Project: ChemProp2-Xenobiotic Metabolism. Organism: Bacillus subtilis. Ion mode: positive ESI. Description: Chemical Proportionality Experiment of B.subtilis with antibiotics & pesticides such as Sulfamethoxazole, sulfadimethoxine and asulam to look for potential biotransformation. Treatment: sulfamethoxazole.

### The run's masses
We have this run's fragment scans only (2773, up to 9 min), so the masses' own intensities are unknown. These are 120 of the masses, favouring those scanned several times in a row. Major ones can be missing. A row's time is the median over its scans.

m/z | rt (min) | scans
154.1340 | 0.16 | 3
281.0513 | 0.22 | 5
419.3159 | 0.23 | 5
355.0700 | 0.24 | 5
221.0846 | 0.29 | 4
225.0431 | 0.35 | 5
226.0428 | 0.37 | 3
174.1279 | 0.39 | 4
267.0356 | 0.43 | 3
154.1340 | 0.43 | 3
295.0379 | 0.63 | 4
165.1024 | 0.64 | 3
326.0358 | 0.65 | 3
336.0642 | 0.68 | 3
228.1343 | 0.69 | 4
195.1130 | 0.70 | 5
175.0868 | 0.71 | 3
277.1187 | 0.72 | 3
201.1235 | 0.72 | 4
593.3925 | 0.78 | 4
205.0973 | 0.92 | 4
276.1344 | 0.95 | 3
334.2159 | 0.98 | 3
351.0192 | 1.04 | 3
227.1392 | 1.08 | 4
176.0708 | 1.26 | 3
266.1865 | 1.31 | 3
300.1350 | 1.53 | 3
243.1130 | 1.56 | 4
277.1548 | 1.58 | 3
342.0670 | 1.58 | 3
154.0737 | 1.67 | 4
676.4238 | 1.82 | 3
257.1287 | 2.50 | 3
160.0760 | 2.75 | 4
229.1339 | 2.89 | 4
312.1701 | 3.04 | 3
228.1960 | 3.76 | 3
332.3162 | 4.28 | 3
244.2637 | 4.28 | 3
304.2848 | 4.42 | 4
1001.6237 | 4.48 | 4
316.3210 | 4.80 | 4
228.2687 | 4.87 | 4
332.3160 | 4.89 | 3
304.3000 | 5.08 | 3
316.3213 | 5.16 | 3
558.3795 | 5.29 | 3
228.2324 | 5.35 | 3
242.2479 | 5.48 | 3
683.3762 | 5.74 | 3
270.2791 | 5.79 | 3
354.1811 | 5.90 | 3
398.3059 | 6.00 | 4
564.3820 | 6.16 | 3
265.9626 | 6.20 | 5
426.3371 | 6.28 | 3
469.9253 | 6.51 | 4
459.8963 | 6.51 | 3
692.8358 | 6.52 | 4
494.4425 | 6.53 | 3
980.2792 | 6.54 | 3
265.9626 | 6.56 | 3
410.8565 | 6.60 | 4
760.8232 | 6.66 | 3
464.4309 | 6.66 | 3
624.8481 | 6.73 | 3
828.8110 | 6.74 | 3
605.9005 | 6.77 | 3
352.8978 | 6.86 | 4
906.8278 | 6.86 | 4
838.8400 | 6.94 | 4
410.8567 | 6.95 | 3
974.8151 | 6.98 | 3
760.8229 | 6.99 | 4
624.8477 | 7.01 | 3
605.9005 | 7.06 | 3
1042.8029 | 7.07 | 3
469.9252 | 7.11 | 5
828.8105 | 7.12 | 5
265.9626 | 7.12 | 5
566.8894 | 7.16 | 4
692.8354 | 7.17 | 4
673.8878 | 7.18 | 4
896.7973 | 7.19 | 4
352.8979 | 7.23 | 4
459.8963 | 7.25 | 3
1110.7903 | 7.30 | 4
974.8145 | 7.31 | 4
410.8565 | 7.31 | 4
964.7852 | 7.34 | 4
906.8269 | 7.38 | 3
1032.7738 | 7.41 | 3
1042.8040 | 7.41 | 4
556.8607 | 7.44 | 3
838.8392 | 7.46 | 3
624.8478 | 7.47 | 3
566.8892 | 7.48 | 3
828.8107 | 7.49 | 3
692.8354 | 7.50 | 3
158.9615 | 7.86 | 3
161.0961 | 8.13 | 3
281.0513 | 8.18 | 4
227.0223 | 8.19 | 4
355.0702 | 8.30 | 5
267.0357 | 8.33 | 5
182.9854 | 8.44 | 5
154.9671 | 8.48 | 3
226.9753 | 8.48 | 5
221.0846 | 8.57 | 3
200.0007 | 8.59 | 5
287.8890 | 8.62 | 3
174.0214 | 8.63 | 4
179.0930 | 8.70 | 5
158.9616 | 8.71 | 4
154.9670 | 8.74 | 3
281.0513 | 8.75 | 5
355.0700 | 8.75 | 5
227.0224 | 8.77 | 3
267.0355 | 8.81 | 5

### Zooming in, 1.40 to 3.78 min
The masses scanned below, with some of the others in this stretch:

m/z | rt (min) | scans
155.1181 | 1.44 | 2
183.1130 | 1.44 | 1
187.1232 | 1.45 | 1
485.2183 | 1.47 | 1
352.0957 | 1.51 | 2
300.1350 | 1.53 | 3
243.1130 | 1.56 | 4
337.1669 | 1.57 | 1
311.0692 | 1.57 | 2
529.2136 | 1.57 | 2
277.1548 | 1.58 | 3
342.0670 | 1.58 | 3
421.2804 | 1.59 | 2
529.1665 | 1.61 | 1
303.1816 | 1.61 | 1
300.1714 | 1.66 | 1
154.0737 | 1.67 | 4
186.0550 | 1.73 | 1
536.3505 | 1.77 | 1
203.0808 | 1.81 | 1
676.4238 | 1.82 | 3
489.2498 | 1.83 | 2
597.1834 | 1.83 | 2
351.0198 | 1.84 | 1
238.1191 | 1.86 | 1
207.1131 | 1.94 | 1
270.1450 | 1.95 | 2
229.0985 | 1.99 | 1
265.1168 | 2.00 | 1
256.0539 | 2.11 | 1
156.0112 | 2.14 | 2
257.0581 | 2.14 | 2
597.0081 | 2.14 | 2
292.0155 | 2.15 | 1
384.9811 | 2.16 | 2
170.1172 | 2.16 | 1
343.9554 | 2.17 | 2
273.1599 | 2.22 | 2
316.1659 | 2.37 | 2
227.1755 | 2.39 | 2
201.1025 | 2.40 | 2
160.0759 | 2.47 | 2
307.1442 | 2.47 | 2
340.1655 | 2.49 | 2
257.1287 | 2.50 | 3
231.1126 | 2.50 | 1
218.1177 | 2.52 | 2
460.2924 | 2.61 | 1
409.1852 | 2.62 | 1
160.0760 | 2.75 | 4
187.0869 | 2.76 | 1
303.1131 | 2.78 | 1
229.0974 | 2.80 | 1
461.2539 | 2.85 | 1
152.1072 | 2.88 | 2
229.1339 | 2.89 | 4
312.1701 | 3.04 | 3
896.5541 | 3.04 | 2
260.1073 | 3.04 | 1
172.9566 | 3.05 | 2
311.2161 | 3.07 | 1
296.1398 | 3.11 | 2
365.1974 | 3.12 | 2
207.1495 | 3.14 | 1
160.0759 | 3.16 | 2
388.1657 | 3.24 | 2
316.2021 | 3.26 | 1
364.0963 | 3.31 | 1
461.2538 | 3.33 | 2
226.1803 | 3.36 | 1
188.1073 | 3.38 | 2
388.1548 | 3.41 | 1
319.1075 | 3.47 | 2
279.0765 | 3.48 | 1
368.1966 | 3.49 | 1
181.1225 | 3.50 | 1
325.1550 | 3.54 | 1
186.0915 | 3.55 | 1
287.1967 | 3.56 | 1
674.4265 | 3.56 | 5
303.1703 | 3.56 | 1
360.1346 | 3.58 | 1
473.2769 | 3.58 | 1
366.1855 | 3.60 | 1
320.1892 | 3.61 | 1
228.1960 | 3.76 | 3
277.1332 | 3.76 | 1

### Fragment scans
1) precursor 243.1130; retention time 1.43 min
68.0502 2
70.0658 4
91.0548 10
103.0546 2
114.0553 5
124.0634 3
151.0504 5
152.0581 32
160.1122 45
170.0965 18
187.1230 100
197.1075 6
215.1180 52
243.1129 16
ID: Ion formula C14H15N2O2+; adduct and structure open.
Annotated peaks:
m/z 243.1129 precursor
m/z 215.1180 C13H15N2O+ (CO lost)
m/z 197.1075 C13H13N2+ (CH2O2 lost)
m/z 187.1230 C12H15N2+ (C2O2 lost)
m/z 170.0965 C12H12N+ (C2H3NO2 lost)
m/z 160.1122 C11H14N+ (C3HNO2 lost)
m/z 152.0581 C7H8N2O2+•
m/z 151.0504 C7H7N2O2+ (C7H8 lost)
m/z 114.0553 C5H8NO2+
m/z 91.0548 C7H7+
m/z 70.0658 C4H8N+

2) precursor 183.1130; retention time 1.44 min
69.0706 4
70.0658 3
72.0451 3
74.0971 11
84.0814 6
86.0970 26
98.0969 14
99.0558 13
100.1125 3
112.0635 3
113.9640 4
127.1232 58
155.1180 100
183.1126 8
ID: Ion formula C9H15N2O2+; adduct and structure open. Likely class: Carboxylic acids and derivatives.
Annotated peaks:
m/z 183.1126 precursor
m/z 155.1180 C8H15N2O+ (CO lost)
m/z 127.1232 C7H15N2+ (C2O2 lost)
m/z 99.0558 C4H7N2O+ (C5H8O lost)
m/z 98.0969 C6H12N+ (C3H3NO2 lost)
m/z 86.0970 C5H12N+ (C4H3NO2 lost)
m/z 84.0814 C5H10N+ (C4H5NO2 lost)
m/z 74.0971 C4H12N+
m/z 69.0706 C5H9+
Possible structures for C9H14N2O2 [M+H]+ (probability):
Cyclo(dehydroala-Leu), C=C1NC(=O)C(CC(C)C)NC1=O: 0.22
Cyclo-(dehydroAla-Ile), C=C1NC(=O)C(C(C)CC)NC1=O: 0.04
something else: 0.74

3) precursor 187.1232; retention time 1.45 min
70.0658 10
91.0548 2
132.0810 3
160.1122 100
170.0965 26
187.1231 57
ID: Ion formula C12H15N2+; adduct and structure open.
Annotated peaks:
m/z 187.1231 precursor
m/z 170.0965 C12H12N+ (NH3 lost)
m/z 160.1122 C11H14N+ (HCN lost)
m/z 70.0658 C4H8N+

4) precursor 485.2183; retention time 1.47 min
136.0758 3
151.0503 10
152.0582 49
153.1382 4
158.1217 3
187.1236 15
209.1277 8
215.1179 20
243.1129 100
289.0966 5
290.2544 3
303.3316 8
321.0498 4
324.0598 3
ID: Ion formula C28H29N4O4+; adduct and structure open.
Annotated peaks:
m/z 243.1129 C14H15N2O2+
m/z 215.1179 C13H15N2O+
m/z 187.1236 C12H15N2+
m/z 152.0582 C7H8N2O2+•
m/z 151.0503 C7H7N2O2+

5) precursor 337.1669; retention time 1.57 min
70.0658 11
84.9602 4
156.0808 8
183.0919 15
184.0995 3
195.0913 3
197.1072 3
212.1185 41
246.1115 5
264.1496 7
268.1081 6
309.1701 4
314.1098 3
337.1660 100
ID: Ion C19H21N4O2+, likely [M+H]+ of C19H20N4O2; structure open. Likely class: Carboxylic acids and derivatives.
Annotated peaks:
m/z 337.1660 precursor
m/z 268.1081 C15H14N3O2+ (C4H7N lost)
m/z 264.1496 C17H18N3+ (C2H3NO2 lost)
m/z 246.1115 C12H14N4O2+•
m/z 212.1185 C13H14N3+
m/z 197.1072 C13H13N2+
m/z 195.0913 C13H11N2+
m/z 183.0919 C12H11N2+
m/z 156.0808 C11H10N+
m/z 70.0658 C4H8N+
Possible structures for C19H20N4O2 [M+H]+ (probability):
O=C1C2Cc3[nH]cnc3C(Cc3ccccc3)N2C(=O)C2CCCN12 (in silico): 0.11
O=C1NC(Cc2ncn3c2CCc2ccccc2-3)C(=O)N2CCCC12 (in silico): 0.04
something else: 0.85

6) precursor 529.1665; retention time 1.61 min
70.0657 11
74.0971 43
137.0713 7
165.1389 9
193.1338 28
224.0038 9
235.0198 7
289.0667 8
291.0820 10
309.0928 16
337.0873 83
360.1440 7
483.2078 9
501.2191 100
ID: By mass alone: 165.1389 C10H17N2+, 137.0713 C7H9N2O+, 70.0657 C4H8N+.

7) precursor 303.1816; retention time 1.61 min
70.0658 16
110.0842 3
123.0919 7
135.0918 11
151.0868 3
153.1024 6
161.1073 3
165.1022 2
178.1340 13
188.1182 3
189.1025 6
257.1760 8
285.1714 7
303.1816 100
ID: Ion formula C16H23N4O2+; adduct and structure open.
Annotated peaks:
m/z 303.1816 precursor
m/z 285.1714 C16H21N4O+ (H2O lost)
m/z 257.1760 C15H21N4+ (CH2O2 lost)
m/z 189.1025 C11H13N2O+
m/z 188.1182 C11H14N3+
m/z 178.1340 C10H16N3+
m/z 165.1022 C9H13N2O+
m/z 161.1073 C10H13N2+
m/z 153.1024 C8H13N2O+
m/z 151.0868 C8H11N2O+
m/z 135.0918 C8H11N2+
m/z 123.0919 C7H11N2+
m/z 70.0658 C4H8N+

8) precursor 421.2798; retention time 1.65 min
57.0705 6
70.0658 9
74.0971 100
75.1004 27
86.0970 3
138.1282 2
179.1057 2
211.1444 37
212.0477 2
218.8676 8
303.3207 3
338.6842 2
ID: Ion formula C22H37N4O4+; adduct and structure open. Likely class: Carboxylic acids and derivatives.
Annotated peaks:
m/z 211.1444 C11H19N2O2+
m/z 74.0971 C4H12N+
m/z 70.0658 C4H8N+
m/z 57.0705 C4H9+

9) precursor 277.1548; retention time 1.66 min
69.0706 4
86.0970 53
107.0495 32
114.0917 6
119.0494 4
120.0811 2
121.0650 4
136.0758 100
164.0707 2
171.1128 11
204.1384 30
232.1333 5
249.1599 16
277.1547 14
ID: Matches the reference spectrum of Cyclo(Tyr-Leu). Formula C15H20N2O3, ion [M+H]+, structure CC(C)CC1NC(=O)C(Cc2ccc(O)cc2)NC1=O. Isomers are not excluded. Compound class: Organic acids and derivatives > Carboxylic acids and derivatives.
Annotated peaks:
m/z 277.1547 precursor
m/z 249.1599 C14H21N2O2+ (CO lost)
m/z 232.1333 C14H18NO2+ (CH3NO lost)
m/z 204.1384 C13H18NO+ (C2H3NO2 lost)
m/z 171.1128 C8H15N2O2+
m/z 164.0707 C9H10NO2+
m/z 136.0758 C8H10NO+
m/z 121.0650 C8H9O+
m/z 119.0494 C8H7O+
m/z 114.0917 C6H12NO+
m/z 107.0495 C7H7O+
m/z 86.0970 C5H12N+
m/z 69.0706 C5H9+

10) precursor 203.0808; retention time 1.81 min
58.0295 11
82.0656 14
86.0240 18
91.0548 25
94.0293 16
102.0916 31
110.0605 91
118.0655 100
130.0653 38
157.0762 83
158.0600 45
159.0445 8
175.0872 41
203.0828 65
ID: Ion C11H11N2O2+, likely [M+H]+ of C11H10N2O2; structure open.
Annotated peaks:
m/z 203.0828 precursor
m/z 175.0872 C10H11N2O+ (CO lost)
m/z 159.0445 C10H7O2+ (CH4N2 lost)
m/z 158.0600 C10H8NO+ (CH3NO lost)
m/z 157.0762 C10H9N2+ (CH2O2 lost)
m/z 130.0653 C9H8N+ (C2H3NO2 lost)
m/z 118.0655 C8H8N+ (C3H3NO2 lost)
m/z 110.0605 C6H8NO+ (C5H3NO lost)
m/z 94.0293 C5H4NO+
m/z 91.0548 C7H7+
m/z 86.0240 C3H4NO2+
m/z 82.0656 C5H8N+
m/z 58.0295 C2H4NO+
Possible structures for C11H10N2O2 [M+H]+ (probability):
N-[2-(1H-indol-3-yl)-2-oxoethyl]formamide, O=CNCC(=O)c1c[nH]c2ccccc12: 0.44
2-amino-3-(1H-indol-3-yl)-3-oxopropanal, NC(C=O)C(=O)c1c[nH]c2ccccc12: 0.03
something else: 0.53

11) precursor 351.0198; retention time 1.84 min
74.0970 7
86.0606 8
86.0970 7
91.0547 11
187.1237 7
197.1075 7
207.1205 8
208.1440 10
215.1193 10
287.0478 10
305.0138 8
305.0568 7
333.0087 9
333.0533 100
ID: By mass alone: 91.0547 C7H7+, 86.0970 C5H12N+, 86.0606 C4H8NO+, 74.0970 C4H12N+.

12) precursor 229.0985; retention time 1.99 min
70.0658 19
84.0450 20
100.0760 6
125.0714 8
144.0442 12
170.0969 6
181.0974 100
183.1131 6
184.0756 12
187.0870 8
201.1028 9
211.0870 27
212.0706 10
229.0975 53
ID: By mass alone: 170.0969 C12H12N+, 144.0442 C9H6NO+, 84.0450 C4H6NO+. Commonly read as 84.0450 (glutamate or glutamine fragment), though other structures fit.

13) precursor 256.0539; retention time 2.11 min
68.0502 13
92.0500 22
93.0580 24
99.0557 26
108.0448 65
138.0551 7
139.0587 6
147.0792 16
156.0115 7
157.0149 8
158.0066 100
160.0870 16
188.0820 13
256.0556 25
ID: Ion C13H10N3OS+; neutral C13H9N3OS, RDBE 11; structure open.
Annotated peaks:
m/z 256.0556 precursor
m/z 108.0448 C6H6NO+
m/z 92.0500 C6H6N+

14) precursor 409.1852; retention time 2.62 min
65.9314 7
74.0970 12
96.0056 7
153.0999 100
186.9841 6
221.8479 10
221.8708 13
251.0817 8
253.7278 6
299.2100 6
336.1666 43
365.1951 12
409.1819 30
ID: Ion formula probably C20H26N4NaO4+. This ion alone may not settle the call.
Annotated peaks:
m/z 409.1819 precursor
m/z 365.1951 C19H26N4NaO2+ (CO2 lost)
m/z 251.0817 C15H11N2O2+
m/z 153.0999 C6H14N2NaO+
m/z 96.0056 C2H3NNaO2+
m/z 74.0970 C4H12N+

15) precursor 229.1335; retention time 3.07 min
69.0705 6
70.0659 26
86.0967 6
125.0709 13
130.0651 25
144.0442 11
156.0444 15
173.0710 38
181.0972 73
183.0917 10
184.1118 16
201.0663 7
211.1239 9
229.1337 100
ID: Ion formula probably C14H17N2O+.
Annotated peaks:
m/z 229.1337 precursor
m/z 211.1239 C14H15N2+ (H2O lost)
m/z 184.1118 C13H14N+ (CH3NO lost)
m/z 183.0917 C12H11N2+ (C2H6O lost)
m/z 173.0710 C10H9N2O+ (C4H8 lost)
m/z 156.0444 C10H6NO+ (C4H11N lost)
m/z 144.0442 C9H6NO+ (C5H11N lost)
m/z 130.0651 C9H8N+ (C5H9NO lost)
m/z 125.0709 C6H9N2O+
m/z 86.0967 C5H12N+
m/z 70.0659 C4H8N+
m/z 69.0705 C5H9+

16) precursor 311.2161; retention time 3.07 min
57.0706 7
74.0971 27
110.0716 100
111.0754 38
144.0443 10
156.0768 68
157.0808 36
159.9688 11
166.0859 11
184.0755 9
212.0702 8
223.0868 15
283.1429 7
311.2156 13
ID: Tentatively C10:0 N-Acyl Histidine, CCCCCCCCCC(=O)NC(Cc1cnc[nH]1)C(=O)O or a related isomer (C16H27N3O3, [M+H]+). What was isolated is the M+1 isotope of that ion.

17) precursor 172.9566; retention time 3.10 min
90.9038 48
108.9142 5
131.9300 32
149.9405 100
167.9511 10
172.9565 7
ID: Likely inorganic or metal-containing ion.

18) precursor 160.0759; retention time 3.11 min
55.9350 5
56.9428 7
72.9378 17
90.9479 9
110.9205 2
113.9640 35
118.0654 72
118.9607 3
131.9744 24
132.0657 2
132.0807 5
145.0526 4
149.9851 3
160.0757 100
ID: Ion C10H10NO+, likely [M+H]+ of C10H9NO; structure open.

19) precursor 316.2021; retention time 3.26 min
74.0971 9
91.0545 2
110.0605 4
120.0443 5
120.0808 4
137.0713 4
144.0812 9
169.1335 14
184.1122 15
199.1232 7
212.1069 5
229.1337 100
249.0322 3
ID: C18H26N3O2+ fits the precursor's mass; [M+H]+ of C18H25N3O2. Structure not assigned.
Annotated peaks:
m/z 229.1337 C14H17N2O+ (C4H9NO lost)
m/z 212.1069 C14H14NO+
m/z 199.1232 C13H15N2+
m/z 184.1122 C13H14N+
m/z 169.1335 C9H17N2O+
m/z 144.0812 C10H10N+
m/z 120.0808 C8H10N+
m/z 120.0443 C7H6NO+
m/z 110.0605 C6H8NO+
m/z 74.0971 C4H12N+

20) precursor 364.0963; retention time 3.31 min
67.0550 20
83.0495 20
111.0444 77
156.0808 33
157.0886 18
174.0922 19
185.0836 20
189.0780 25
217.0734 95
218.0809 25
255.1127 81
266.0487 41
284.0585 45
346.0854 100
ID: Ion C16H18N3O5S+, likely [M+H]+ of C16H17N3O5S; structure open. Likely class: Benzene and substituted derivatives.
Annotated peaks:
m/z 346.0854 C16H16N3O4S+ (H2O lost)
m/z 284.0585 C12H14NO5S+ (C4H4N2 lost)
m/z 266.0487 C12H12NO4S+ (C4H6N2O lost)
m/z 255.1127 C15H15N2O2+
m/z 218.0809 C12H12NO3+
m/z 217.0734 C12H11NO3+•
m/z 189.0780 C11H11NO2+•
m/z 185.0836 C12H11NO+•
m/z 174.0922 C11H12NO+
m/z 157.0886 C11H11N+•
m/z 156.0808 C11H10N+
m/z 111.0444 C6H7O2+
m/z 83.0495 C5H7O+
m/z 67.0550 C5H7+

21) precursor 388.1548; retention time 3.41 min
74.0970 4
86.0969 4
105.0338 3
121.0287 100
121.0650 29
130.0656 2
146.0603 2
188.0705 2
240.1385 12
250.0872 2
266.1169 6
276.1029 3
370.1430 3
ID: Ion formula probably C24H22NO4+.
Annotated peaks:
m/z 240.1385 C16H18NO+
m/z 121.0650 C8H9O+
m/z 121.0287 C7H5O2+
m/z 86.0969 C5H12N+
m/z 74.0970 C4H12N+

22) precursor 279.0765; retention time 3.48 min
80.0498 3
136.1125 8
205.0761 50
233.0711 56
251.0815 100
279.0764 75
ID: Ion C16H11N2O3+, likely [M+H]+ of C16H10N2O3; structure open.
Annotated peaks:
m/z 279.0764 precursor
m/z 251.0815 C15H11N2O2+ (CO lost)
m/z 233.0711 C15H9N2O+ (CH2O2 lost)
m/z 205.0761 C14H9N2+ (C2H2O3 lost)
Possible structures for C16H10N2O3 [M+H]+ (probability):
1-(furan-3-yl)-9H-pyrido[3,4-b]indole-3-carboxylic acid, O=C(O)c1cc2c([nH]c3ccccc32)c(-c2ccoc2)n1: 0.24
Dehydroxymethylflazine, O=C(O)c1cc2c([nH]c3ccccc32)c(-c2ccco2)n1: 0.23
O=C(O)C(=O)c1c[nH]c2c1ccc1c3ccccc3[nH]c12: 0.04
11-oxo-5,10-dihydroindolo[3,2-b]quinoline-9-carboxylic acid, O=C(O)c1cccc2c1[nH]c1c(=O)c3ccccc3[nH]c12: 0.03
something else: 0.46

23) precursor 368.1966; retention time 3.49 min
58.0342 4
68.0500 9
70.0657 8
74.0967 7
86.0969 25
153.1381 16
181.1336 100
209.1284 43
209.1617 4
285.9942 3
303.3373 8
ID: Ion formula C21H26N3O3+; adduct and structure open.
Annotated peaks:
m/z 209.1284 C11H17N2O2+
m/z 181.1336 C10H17N2O+
m/z 153.1381 C9H17N2+
m/z 86.0969 C5H12N+
m/z 74.0967 C4H12N+
m/z 70.0657 C4H8N+
m/z 68.0500 C4H6N+

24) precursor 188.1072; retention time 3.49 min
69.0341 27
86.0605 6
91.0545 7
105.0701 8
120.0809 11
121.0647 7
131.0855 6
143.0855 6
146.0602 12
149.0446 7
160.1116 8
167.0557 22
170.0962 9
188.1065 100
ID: Ion formula C12H14NO+; adduct and structure open.
Annotated peaks:
m/z 188.1065 precursor
m/z 170.0962 C12H12N+ (H2O lost)
m/z 160.1116 C11H14N+ (CO lost)
m/z 146.0602 C9H8NO+ (C3H6 lost)
m/z 143.0855 C11H11+ (CH3NO lost)
m/z 131.0855 C10H11+ (C2H3NO lost)
m/z 121.0647 C8H9O+ (C4H5N lost)
m/z 120.0809 C8H10N+ (C4H4O lost)
m/z 105.0701 C8H9+ (C4H5NO lost)
m/z 91.0545 C7H7+ (C5H7NO lost)
m/z 86.0605 C4H8NO+
m/z 69.0341 C4H5O+

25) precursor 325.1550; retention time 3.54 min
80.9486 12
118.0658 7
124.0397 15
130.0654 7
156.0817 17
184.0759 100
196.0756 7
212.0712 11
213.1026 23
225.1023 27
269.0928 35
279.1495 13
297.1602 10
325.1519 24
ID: Formula only (level 4): C19H20N2O3, [M+H]+.
Annotated peaks:
m/z 325.1519 precursor
m/z 297.1602 C18H21N2O2+ (CO lost)
m/z 279.1495 C18H19N2O+ (CH2O2 lost)
m/z 269.0928 C15H13N2O3+ (C4H8 lost)
m/z 225.1023 C14H13N2O+
m/z 213.1026 C13H13N2O+
m/z 212.0712 C13H10NO2+
m/z 196.0756 C13H10NO+
m/z 184.0759 C12H10NO+
m/z 156.0817 C11H10N+
m/z 130.0654 C9H8N+
m/z 124.0397 C6H6NO2+
m/z 118.0658 C8H8N+

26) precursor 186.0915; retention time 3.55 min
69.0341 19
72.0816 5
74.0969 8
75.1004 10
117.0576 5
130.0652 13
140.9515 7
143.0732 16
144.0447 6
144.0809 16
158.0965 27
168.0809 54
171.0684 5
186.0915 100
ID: Ion C12H12NO+, likely [M+H]+ of C12H11NO; structure open.
Annotated peaks:
m/z 186.0915 precursor
m/z 171.0684 C11H9NO+•
m/z 168.0809 C12H10N+ (H2O lost)
m/z 158.0965 C11H12N+ (CO lost)
m/z 144.0809 C10H10N+ (C2H2O lost)
m/z 144.0447 C9H6NO+ (C3H6 lost)
m/z 143.0732 C10H9N+•
m/z 130.0652 C9H8N+ (C3H4O lost)
m/z 69.0341 C4H5O+

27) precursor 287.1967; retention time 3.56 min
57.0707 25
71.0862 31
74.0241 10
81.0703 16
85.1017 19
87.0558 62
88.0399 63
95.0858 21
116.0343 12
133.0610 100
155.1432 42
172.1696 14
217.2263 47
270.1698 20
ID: Ion C14H27N2O4+, likely [M+H]+ of C14H26N2O4; structure open. Likely class: Carboxylic acids and derivatives.
Annotated peaks:
m/z 270.1698 C14H24NO4+ (NH3 lost)
m/z 172.1696 C10H22NO+
m/z 155.1432 C10H19O+
m/z 133.0610 C4H9N2O3+
m/z 116.0343 C4H6NO3+
m/z 95.0858 C7H11+
m/z 88.0399 C3H6NO2+
m/z 87.0558 C3H7N2O+
m/z 85.1017 C6H13+
m/z 81.0703 C6H9+
m/z 74.0241 C2H4NO2+
m/z 71.0862 C5H11+
m/z 57.0707 C4H9+
Possible structures for C14H26N2O4 [M+H]+ (probability):
Asn-C10:0, CCCCCCCCCC(=O)NC(CC(N)=O)C(=O)O (in silico): 0.11
2-amino-4-(decanoylamino)-4-oxobutanoic acid, CCCCCCCCCC(=O)NC(=O)CC(N)C(=O)O: 0.03
something else: 0.86

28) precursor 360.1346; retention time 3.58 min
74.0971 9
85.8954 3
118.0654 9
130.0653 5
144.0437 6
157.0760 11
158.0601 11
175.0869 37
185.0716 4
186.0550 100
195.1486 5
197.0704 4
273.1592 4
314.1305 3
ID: Ion formula C21H18N3O3+; adduct and structure open.
Annotated peaks:
m/z 197.0704 C12H9N2O+
m/z 186.0550 C11H8NO2+
m/z 175.0869 C10H11N2O+
m/z 158.0601 C10H8NO+
m/z 157.0760 C10H9N2+
m/z 144.0437 C9H6NO+
m/z 130.0653 C9H8N+
m/z 118.0654 C8H8N+

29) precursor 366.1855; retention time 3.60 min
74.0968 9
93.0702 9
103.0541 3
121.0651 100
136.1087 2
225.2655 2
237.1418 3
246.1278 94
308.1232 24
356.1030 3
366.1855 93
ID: Ion formula probably C26H24NO+.
Annotated peaks:
m/z 366.1855 precursor
m/z 246.1278 C18H16N+
m/z 121.0651 C8H9O+
m/z 93.0702 C7H9+
m/z 74.0968 C4H12N+

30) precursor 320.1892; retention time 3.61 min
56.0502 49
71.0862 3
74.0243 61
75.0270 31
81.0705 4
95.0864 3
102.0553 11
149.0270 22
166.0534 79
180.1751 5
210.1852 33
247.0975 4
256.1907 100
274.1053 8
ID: Ion C15H30NO4S+, likely [M+H]+ of C15H29NO4S; structure open. Likely class: Carboxylic acids and derivatives.
Annotated peaks:
m/z 256.1907 C14H26NO3+ (CH4OS lost)
m/z 210.1852 C13H24NO+
m/z 180.1751 C12H22N+
m/z 166.0534 C5H12NO3S+
m/z 149.0270 C5H9O3S+
m/z 102.0553 C4H8NO2+
m/z 75.0270 C3H7S+
m/z 74.0243 C2H4NO2+
m/z 56.0502 C3H6N+
Possible structures for C15H29NO4S [M+H]+ (probability):
2-(decanoylamino)-4-methylsulfinylbutanoic acid, CCCCCCCCCC(=O)NC(CCS(C)=O)C(=O)O (in silico): 0.12
something else: 0.88

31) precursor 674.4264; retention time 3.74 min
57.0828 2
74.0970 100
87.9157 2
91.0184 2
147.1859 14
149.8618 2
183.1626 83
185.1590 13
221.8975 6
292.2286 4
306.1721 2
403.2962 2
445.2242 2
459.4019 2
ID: By mass alone: 74.0970 C4H12N+. Ranked ion formulas (unconfirmed): C38H60NO9+, score 0.44.

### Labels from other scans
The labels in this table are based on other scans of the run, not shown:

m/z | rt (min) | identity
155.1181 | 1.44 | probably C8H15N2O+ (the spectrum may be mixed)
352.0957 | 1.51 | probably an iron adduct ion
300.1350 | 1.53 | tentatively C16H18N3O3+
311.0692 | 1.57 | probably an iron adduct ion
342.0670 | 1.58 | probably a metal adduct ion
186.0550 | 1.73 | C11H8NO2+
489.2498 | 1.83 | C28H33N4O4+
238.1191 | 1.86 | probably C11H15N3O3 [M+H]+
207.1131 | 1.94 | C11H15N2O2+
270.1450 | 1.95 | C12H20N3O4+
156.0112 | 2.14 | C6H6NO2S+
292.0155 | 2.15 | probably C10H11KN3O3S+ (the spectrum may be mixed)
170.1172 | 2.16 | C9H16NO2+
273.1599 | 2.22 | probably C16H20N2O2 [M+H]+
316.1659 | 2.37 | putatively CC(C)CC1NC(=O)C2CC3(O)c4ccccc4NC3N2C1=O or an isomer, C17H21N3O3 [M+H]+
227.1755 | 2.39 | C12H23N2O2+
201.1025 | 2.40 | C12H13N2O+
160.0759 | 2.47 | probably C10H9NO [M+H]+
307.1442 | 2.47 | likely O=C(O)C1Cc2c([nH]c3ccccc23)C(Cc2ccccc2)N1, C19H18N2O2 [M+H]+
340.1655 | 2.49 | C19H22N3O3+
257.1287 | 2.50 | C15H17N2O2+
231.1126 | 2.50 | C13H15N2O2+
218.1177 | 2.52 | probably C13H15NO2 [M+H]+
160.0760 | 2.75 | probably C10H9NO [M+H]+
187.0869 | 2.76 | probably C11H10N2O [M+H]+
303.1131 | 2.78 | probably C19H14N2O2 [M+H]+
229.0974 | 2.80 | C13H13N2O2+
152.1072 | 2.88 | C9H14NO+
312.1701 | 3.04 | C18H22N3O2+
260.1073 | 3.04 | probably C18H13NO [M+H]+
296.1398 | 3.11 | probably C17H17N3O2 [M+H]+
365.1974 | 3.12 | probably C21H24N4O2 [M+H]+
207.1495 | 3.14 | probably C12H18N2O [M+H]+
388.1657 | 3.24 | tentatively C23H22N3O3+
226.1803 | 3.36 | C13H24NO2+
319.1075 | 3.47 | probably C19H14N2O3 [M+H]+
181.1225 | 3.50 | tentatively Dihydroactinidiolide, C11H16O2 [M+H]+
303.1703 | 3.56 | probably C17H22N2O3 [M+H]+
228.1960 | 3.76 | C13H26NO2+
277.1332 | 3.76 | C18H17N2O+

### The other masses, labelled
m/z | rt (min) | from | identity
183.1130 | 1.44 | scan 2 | C9H15N2O2+
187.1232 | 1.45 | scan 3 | C12H15N2+
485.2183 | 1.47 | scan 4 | C28H29N4O4+
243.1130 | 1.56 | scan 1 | C14H15N2O2+
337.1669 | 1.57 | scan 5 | probably C19H20N4O2 [M+H]+
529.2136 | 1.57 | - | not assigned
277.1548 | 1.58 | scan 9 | putatively Cyclo(Tyr-Leu) or an isomer, C15H20N2O3 [M+H]+
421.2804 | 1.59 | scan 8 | C22H37N4O4+
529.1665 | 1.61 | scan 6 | not assigned
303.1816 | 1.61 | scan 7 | C16H23N4O2+
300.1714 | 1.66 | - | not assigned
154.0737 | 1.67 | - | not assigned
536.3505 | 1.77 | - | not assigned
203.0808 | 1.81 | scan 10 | probably C11H10N2O2 [M+H]+
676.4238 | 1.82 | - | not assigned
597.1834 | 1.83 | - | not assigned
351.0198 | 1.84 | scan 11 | not assigned
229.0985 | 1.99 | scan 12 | not assigned
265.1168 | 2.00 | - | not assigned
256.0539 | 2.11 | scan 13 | C13H10N3OS+
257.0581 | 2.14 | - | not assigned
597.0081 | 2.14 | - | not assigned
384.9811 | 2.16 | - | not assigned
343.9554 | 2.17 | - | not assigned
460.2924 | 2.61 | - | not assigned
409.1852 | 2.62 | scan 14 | tentatively C20H26N4NaO4+
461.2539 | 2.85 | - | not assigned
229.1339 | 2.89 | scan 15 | tentatively C14H17N2O+
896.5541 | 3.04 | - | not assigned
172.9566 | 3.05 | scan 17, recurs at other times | probably an inorganic or metal-containing ion (perhaps background, or a peak's tail)
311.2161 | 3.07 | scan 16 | perhaps an isotope peak of C16H28N3O3+
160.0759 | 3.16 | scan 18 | probably C10H9NO [M+H]+
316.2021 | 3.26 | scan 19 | probably C18H25N3O2 [M+H]+
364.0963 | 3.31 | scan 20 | probably C16H17N3O5S [M+H]+
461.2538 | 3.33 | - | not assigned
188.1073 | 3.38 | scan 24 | C12H14NO+
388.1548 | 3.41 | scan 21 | tentatively C24H22NO4+
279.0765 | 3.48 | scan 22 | probably C16H10N2O3 [M+H]+
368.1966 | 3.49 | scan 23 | C21H26N3O3+
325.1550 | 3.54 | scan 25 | probably C19H20N2O3 [M+H]+
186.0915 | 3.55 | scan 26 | probably C12H11NO [M+H]+
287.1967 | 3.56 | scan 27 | probably C14H26N2O4 [M+H]+
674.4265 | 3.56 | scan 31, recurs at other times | not assigned (perhaps background, or a peak's tail)
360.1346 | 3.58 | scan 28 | C21H18N3O3+
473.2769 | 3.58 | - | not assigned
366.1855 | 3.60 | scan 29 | tentatively C26H24NO+
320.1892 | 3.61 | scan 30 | probably C15H29NO4S [M+H]+